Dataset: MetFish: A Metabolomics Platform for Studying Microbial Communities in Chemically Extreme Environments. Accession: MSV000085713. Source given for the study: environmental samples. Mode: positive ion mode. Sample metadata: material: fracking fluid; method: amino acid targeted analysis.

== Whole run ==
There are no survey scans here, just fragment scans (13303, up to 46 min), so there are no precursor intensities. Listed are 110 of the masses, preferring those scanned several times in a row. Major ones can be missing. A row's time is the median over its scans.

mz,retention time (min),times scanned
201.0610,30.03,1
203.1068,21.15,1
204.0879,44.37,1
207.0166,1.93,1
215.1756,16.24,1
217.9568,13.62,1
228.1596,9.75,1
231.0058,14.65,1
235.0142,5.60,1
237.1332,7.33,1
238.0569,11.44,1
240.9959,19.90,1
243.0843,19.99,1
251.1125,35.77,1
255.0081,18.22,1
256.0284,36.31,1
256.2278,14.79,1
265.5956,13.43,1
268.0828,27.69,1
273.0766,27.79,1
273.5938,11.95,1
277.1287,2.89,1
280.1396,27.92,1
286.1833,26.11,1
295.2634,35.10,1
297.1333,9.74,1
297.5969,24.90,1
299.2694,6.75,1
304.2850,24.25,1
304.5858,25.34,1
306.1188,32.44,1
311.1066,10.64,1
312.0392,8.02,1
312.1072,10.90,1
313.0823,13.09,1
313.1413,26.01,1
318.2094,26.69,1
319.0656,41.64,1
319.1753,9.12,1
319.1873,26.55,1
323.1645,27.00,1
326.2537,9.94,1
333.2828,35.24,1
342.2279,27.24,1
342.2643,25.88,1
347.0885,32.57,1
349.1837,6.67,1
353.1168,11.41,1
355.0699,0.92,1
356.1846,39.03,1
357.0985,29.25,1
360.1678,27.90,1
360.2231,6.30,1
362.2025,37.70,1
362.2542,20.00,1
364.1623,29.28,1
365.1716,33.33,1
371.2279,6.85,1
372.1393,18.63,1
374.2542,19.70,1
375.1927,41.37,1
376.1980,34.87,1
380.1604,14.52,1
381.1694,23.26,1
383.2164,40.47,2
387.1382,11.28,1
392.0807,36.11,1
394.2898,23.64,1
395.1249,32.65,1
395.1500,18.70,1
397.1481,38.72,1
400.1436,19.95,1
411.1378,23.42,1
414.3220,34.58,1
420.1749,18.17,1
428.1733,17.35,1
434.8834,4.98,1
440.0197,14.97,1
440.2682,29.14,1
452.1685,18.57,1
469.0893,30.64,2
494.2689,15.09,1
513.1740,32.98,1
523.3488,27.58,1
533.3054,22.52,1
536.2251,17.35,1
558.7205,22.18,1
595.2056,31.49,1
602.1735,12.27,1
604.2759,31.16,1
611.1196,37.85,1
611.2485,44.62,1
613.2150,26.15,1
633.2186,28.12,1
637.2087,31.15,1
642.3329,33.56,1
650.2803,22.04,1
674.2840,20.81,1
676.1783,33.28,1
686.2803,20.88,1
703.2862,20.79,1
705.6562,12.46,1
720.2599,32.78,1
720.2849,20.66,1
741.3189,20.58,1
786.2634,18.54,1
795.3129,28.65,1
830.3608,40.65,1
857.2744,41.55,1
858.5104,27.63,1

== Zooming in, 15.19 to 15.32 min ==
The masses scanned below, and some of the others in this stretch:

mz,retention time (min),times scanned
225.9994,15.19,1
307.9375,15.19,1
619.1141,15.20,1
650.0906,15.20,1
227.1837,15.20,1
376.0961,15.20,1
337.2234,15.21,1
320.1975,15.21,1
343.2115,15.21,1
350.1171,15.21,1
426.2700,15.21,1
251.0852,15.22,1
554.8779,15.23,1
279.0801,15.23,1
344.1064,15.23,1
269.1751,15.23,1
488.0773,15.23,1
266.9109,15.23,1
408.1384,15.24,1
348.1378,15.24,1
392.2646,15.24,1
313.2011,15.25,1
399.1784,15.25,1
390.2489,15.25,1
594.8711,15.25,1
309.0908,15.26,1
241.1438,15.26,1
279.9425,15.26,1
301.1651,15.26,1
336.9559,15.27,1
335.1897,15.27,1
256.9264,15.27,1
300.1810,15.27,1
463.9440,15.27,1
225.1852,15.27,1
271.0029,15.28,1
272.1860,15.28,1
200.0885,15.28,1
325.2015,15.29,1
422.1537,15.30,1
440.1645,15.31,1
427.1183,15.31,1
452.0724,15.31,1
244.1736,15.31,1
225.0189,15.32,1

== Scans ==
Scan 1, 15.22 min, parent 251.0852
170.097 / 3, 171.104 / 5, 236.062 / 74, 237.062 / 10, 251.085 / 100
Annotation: [M+H]+ of C12H14N2O2S, probably Dansylamide, CN(C)c1cccc2c(S(N)(=O)=O)cccc12. Confidence 0.78. Class: Naphthalenes.
Fragment ions:
236.062 C11H12N2O2S+•
251.085 C12H15N2O2S+ precursor
Ranked candidates for C12H14N2O2S [M+H]+:
Dansylamide, CN(C)c1cccc2c(S(N)(=O)=O)cccc12 78%
something else 22%

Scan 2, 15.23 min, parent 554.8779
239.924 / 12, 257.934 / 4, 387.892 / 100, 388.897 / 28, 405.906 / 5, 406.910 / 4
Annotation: Likely inorganic or metal-containing ion. Confidence 0.80.

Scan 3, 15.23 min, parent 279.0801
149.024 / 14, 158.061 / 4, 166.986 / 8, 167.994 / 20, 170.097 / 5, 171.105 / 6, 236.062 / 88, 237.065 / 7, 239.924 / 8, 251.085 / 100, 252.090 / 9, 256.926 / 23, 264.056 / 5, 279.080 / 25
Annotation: [M+H]+ of C13H14N2O3S, probably N-[5-(dimethylamino)naphthalen-1-yl]sulfonylformamide, CN(C)c1cccc2c(S(=O)(=O)NC=O)cccc12. Confidence 0.71. Class: Naphthalenes.
Fragment ions:
149.024 C8H5O3+
158.061 C10H8NO+
236.062 C11H12N2O2S+•
251.085 C12H15N2O2S+
279.080 C13H15N2O3S+ precursor
Ranked candidates for C13H14N2O3S [M+H]+:
N-[5-(dimethylamino)naphthalen-1-yl]sulfonylformamide, CN(C)c1cccc2c(S(=O)(=O)NC=O)cccc12 71%
something else 29%

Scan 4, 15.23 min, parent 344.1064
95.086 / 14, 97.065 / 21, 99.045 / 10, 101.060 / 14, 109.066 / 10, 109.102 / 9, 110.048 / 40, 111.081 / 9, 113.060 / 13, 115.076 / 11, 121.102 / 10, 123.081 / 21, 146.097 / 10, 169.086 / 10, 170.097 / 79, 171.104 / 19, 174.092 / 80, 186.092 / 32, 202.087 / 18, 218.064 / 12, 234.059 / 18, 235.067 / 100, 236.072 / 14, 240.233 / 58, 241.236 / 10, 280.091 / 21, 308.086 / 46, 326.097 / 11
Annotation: Likely formula C17H17N3O3S ([M+H]+, ion C17H18N3O3S+). Confidence 0.92. Class: Naphthalenes.
Fragment ions:
95.086 C7H11+
97.065 C6H9O+
99.045 C5H7O2+
101.060 C5H9O2+
109.066 C7H9O+
109.102 C8H13+
110.048 C5H6N2O+•
111.081 C7H11O+
113.060 C6H9O2+
115.076 C6H11O2+
121.102 C9H13+
123.081 C8H11O+
146.097 C10H12N+
169.086 C9H13O3+
186.092 C12H12NO+
202.087 C12H12NO2+
218.064 C12H12NOS+
234.059 C12H12NO2S+
235.067 C12H13NO2S+•
280.091 C16H14N3S+
308.086 C17H14N3OS+
326.097 C17H16N3O2S+

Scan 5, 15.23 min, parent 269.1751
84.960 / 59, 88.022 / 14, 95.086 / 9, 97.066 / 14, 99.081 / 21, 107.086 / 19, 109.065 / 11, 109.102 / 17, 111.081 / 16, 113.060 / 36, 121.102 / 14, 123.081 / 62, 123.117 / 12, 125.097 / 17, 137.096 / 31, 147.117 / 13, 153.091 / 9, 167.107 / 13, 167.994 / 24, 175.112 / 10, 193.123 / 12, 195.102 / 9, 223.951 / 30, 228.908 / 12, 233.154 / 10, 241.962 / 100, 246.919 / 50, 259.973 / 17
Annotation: Neutral losses: C6H10O4 to 123.117. Fragments with one fitting formula: 147.117 C11H15+, 125.097 C8H13O+, 123.117 C9H15+, 123.081 C8H11O+, 121.102 C9H13+, 113.060 C6H9O2+, 111.081 C7H11O+, 109.102 C8H13+, 109.065 C7H9O+, 107.086 C8H11+, 99.081 C6H11O+, 97.066 C6H9O+, 95.086 C7H11+. No formula scored well. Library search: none.

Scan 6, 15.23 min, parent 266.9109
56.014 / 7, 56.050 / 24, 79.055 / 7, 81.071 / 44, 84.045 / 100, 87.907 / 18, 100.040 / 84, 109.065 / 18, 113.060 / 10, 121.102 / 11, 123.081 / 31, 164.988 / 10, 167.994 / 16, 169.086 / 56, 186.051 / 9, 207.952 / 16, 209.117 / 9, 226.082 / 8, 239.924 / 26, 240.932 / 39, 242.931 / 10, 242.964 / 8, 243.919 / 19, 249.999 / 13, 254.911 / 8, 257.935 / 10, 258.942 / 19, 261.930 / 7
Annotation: Fragments with one fitting formula: 56.050 C3H6N+, 56.014 C2H2NO+. No formula scored well. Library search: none.

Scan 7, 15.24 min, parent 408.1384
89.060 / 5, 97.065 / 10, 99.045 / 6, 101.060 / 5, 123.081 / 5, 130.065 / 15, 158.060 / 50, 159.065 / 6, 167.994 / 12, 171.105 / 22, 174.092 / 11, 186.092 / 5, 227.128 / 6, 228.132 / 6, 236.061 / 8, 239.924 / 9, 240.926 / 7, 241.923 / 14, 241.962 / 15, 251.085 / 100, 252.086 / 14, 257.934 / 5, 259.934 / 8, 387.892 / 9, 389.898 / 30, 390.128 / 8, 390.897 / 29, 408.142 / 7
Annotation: Best ion formula, uncertain: C22H22N3O3S+. Confidence 0.54.
Fragment ions:
97.065 C6H9O+
99.045 C5H7O2+
101.060 C5H9O2+
123.081 C8H11O+
130.065 C9H8N+
158.060 C10H8NO+
186.092 C12H12NO+
251.085 C12H15N2O2S+
390.128 C22H20N3O2S+
408.142 C22H22N3O3S+ precursor
Ranked candidates for C22H21N3O3S [M+H]+:
COc1ccc(-c2nc(NC(=O)c3c(C)[nH]c4ccccc34)sc2C)cc1OC 13%
something else 87%

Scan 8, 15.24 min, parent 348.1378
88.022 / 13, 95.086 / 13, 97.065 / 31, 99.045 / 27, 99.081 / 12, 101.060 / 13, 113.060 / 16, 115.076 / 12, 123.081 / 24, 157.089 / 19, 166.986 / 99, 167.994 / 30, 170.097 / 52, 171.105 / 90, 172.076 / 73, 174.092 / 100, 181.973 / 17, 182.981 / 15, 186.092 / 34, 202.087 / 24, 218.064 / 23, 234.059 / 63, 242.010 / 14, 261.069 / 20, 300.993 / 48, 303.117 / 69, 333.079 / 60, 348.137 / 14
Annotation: Neutral losses: CH3NO to 303.117. Fragments with one fitting formula: 123.081 C8H11O+, 115.076 C6H11O2+, 113.060 C6H9O2+, 101.060 C5H9O2+, 99.081 C6H11O+, 99.045 C5H7O2+, 97.065 C6H9O+, 95.086 C7H11+. No formula scored well. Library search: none.

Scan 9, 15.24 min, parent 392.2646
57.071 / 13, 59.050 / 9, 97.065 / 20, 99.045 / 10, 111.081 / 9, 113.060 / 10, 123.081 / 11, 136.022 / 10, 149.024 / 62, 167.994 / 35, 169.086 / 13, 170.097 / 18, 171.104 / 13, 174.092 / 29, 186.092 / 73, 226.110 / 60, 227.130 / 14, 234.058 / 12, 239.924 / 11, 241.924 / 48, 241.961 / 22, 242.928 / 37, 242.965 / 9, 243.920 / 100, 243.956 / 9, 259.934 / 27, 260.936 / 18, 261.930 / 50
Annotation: Fragments with one fitting formula: 123.081 C8H11O+, 113.060 C6H9O2+, 111.081 C7H11O+, 99.045 C5H7O2+, 97.065 C6H9O+, 59.050 C3H7O+, 57.071 C4H9+. No formula scored well. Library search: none.

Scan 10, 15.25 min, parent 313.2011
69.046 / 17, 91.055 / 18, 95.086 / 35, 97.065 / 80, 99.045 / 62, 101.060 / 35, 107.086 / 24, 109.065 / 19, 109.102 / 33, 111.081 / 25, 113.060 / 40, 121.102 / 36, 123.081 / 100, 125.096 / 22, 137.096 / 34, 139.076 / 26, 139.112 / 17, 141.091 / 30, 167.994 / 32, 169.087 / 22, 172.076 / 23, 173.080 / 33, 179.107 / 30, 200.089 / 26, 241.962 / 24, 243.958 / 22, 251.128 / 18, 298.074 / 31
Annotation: Likely formula C17H28O5 ([M+H]+, ion C17H29O5+). Confidence 0.81.
Fragment ions:
91.055 C7H7+
95.086 C7H11+
97.065 C6H9O+
99.045 C5H7O2+
101.060 C5H9O2+
107.086 C8H11+
109.065 C7H9O+
109.102 C8H13+
111.081 C7H11O+
113.060 C6H9O2+
121.102 C9H13+
123.081 C8H11O+
125.096 C8H13O+
137.096 C9H13O+
139.076 C8H11O2+
139.112 C9H15O+
141.091 C8H13O2+
169.087 C9H13O3+
179.107 C11H15O2+
251.128 C14H19O4+

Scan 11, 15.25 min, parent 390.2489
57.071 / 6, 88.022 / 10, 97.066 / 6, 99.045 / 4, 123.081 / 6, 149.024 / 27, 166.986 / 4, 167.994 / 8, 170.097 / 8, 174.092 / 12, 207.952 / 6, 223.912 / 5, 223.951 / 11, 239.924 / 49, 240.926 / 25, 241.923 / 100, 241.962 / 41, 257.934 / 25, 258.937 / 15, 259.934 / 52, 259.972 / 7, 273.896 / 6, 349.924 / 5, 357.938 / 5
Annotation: Fragments with one fitting formula: 123.081 C8H11O+, 97.066 C6H9O+, 57.071 C4H9+. No formula scored well. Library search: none.

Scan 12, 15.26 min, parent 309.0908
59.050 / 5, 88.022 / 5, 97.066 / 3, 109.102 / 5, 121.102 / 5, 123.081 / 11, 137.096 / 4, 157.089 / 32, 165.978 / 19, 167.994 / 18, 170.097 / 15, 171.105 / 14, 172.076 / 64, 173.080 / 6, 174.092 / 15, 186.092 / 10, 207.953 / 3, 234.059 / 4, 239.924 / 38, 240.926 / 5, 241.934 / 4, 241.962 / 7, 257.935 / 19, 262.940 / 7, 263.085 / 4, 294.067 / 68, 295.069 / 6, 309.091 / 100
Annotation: [M+H]+ of C14H16N2O4S; best candidate, uncertain: CN(C)c1cccc2c(S(=O)(=O)NCC(=O)O)cccc12. Confidence 0.53.
Fragment ions:
59.050 C3H7O+
88.022 C3H6NS+
97.066 C6H9O+
109.102 C8H13+
121.102 C9H13+
123.081 C8H11O+
137.096 C9H13O+
157.089 C11H11N+•
172.076 C11H10NO+
186.092 C12H12NO+
234.059 C12H12NO2S+
263.085 C13H15N2O2S+
294.067 C13H14N2O4S+•
309.091 C14H17N2O4S+ precursor
Ranked candidates for C14H16N2O4S [M+H]+:
CN(C)c1cccc2c(S(=O)(=O)NCC(=O)O)cccc12 53%
something else 47%

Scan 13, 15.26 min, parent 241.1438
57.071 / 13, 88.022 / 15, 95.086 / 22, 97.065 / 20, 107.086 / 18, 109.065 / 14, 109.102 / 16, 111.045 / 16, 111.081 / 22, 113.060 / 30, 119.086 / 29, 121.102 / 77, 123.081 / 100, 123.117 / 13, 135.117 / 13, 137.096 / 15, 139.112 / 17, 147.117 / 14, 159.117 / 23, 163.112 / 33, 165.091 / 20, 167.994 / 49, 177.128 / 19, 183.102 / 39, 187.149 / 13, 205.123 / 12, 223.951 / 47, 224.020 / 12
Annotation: Likely formula C13H20O4 ([M+H]+, ion C13H21O4+). Confidence 0.78.
Fragment ions:
57.071 C4H9+
95.086 C7H11+
97.065 C6H9O+
107.086 C8H11+
109.065 C7H9O+
109.102 C8H13+
111.045 C6H7O2+
111.081 C7H11O+
113.060 C6H9O2+
119.086 C9H11+
121.102 C9H13+
123.081 C8H11O+
123.117 C9H15+
135.117 C10H15+
137.096 C9H13O+
139.112 C9H15O+
147.117 C11H15+
159.117 C12H15+
163.112 C11H15O+
165.091 C10H13O2+
177.128 C12H17O+
183.102 C10H15O3+
205.123 C13H17O2+

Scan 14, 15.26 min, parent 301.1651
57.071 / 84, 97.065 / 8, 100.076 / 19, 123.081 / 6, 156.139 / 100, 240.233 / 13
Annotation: Best ion formula, uncertain: C15H25O6+. This ion alone may not settle the call. Much of the strong signal is not assigned to this ion.

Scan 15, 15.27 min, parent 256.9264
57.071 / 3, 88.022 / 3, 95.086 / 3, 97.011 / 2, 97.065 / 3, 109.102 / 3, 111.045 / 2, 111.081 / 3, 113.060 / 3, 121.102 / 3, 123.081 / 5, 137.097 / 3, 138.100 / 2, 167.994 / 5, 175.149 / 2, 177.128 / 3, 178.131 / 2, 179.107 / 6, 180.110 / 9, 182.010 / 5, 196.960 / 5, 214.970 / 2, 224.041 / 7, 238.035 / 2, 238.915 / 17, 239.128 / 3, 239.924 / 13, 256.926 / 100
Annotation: No formula scored well. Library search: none.

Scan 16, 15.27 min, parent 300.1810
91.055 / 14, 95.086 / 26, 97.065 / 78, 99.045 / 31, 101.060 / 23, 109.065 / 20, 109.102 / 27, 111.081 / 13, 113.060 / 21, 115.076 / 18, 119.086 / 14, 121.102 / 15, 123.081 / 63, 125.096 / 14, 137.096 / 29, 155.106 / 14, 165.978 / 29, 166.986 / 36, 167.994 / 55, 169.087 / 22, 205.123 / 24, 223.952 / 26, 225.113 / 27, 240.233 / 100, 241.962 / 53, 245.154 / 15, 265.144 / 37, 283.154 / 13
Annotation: Likely formula C15H22O5 ([M+NH4]+, ion C15H26NO5+). Confidence 0.91.
Fragment ions:
91.055 C7H7+
95.086 C7H11+
97.065 C6H9O+
99.045 C5H7O2+
101.060 C5H9O2+
109.065 C7H9O+
109.102 C8H13+
111.081 C7H11O+
113.060 C6H9O2+
115.076 C6H11O2+
119.086 C9H11+
121.102 C9H13+
123.081 C8H11O+
125.096 C8H13O+
137.096 C9H13O+
155.106 C9H15O2+
169.087 C9H13O3+
205.123 C13H17O2+
225.113 C12H17O4+
265.144 C15H21O4+

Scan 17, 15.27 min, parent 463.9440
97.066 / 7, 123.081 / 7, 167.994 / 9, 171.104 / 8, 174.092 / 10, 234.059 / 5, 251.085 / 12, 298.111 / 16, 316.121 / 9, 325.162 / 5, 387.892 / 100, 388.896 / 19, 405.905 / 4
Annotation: Fragments with one fitting formula: 123.081 C8H11O+, 97.066 C6H9O+. No formula scored well. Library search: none.

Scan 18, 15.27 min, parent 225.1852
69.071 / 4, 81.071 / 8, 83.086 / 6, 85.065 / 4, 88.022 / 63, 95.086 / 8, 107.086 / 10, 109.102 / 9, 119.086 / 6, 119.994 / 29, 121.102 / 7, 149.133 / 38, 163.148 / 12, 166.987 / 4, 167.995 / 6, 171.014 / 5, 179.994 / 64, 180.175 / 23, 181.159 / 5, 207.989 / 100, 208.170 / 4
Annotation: Best ion formula, uncertain: C14H25O2+. Much of the strong signal is not assigned to this ion.

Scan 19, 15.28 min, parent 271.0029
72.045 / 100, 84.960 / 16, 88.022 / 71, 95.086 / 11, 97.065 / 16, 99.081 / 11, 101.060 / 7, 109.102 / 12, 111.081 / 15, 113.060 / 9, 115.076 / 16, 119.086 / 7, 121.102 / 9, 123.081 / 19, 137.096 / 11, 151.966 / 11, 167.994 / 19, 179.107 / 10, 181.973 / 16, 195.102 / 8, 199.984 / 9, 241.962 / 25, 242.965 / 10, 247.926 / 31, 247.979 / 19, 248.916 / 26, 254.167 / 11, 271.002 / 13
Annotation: No formula scored well. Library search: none.

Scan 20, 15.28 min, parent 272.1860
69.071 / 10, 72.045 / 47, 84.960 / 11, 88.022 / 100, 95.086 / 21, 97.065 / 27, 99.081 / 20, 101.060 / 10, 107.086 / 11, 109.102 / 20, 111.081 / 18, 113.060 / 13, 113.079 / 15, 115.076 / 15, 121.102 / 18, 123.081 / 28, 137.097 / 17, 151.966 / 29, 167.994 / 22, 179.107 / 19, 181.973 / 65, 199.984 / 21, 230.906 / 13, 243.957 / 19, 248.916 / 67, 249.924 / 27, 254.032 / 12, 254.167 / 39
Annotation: Fragments with one fitting formula: 137.097 C9H13O+, 123.081 C8H11O+, 121.102 C9H13+, 115.076 C6H11O2+, 113.060 C6H9O2+, 111.081 C7H11O+, 109.102 C8H13+, 107.086 C8H11+, 101.060 C5H9O2+, 99.081 C6H11O+, 97.065 C6H9O+, 95.086 C7H11+, 72.045 C3H6NO+, 69.071 C5H9+. No formula scored well. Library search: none.

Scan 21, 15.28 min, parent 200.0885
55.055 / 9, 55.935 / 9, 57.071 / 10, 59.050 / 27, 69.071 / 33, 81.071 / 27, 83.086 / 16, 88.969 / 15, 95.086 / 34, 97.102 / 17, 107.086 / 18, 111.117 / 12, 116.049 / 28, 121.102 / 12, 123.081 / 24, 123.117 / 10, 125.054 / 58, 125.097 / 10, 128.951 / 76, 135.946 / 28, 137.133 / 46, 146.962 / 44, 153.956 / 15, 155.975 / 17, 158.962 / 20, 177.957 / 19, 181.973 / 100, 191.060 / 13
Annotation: Fragments with one fitting formula: 125.097 C8H13O+, 123.117 C9H15+, 123.081 C8H11O+, 121.102 C9H13+, 69.071 C5H9+, 59.050 C3H7O+, 57.071 C4H9+, 55.055 C4H7+. No formula scored well. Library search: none.

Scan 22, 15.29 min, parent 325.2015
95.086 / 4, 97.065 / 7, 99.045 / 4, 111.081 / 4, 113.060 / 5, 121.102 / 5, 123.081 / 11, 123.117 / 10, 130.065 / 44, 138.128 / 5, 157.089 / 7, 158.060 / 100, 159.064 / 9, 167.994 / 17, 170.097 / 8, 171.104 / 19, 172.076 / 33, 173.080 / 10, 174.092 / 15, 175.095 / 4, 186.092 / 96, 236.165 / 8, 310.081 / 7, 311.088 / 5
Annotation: Best ion formula, uncertain: C18H29O5+. This spectrum alone may not be enough to confirm it. Much of the strong signal is not assigned to this ion.

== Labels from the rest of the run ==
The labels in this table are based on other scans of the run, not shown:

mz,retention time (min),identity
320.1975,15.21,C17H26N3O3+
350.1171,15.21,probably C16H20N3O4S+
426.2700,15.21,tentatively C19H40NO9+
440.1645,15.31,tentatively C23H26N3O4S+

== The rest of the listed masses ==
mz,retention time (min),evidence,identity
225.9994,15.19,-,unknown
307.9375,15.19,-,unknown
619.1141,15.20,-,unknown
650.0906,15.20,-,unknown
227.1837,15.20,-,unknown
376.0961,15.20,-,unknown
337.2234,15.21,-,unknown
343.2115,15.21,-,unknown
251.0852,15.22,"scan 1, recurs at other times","likely Dansylamide, C12H14N2O2S [M+H]+ (perhaps background, or a peak's tail)"
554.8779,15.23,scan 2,probably an inorganic or metal-containing ion
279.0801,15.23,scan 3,"likely N-[5-(dimethylamino)naphthalen-1-yl]sulfonylformamide, C13H14N2O3S [M+H]+"
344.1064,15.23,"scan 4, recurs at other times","probably C17H17N3O3S [M+H]+ (perhaps background, or a peak's tail)"
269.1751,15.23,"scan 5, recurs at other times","unknown (perhaps background, or a peak's tail)"
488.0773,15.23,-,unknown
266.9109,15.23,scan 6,unknown
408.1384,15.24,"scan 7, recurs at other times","tentatively C22H22N3O3S+ (perhaps background, or a peak's tail)"
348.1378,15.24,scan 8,unknown
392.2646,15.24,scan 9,unknown
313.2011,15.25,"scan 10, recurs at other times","probably C17H28O5 [M+H]+ (perhaps background, or a peak's tail)"
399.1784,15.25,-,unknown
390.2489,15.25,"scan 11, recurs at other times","unknown (perhaps background, or a peak's tail)"
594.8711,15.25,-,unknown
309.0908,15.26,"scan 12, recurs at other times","tentatively CN(C)c1cccc2c(S(=O)(=O)NCC(=O)O)cccc12, C14H16N2O4S [M+H]+ (perhaps background, or a peak's tail)"
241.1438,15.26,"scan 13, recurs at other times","probably C13H20O4 [M+H]+ (perhaps background, or a peak's tail)"
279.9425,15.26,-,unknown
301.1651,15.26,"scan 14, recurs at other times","tentatively C15H25O6+ (the spectrum may be mixed) (perhaps background, or a peak's tail)"
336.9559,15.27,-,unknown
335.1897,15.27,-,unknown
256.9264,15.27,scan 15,unknown
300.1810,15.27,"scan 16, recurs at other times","probably C15H22O5 [M+NH4]+ (perhaps background, or a peak's tail)"
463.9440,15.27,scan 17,unknown
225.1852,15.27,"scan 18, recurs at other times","tentatively C14H25O2+ (the spectrum may be mixed) (perhaps background, or a peak's tail)"
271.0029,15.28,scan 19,unknown
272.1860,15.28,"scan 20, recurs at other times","unknown (perhaps background, or a peak's tail)"
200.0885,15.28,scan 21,unknown
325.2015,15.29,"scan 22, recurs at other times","tentatively C18H29O5+ (the spectrum may be mixed) (perhaps background, or a peak's tail)"
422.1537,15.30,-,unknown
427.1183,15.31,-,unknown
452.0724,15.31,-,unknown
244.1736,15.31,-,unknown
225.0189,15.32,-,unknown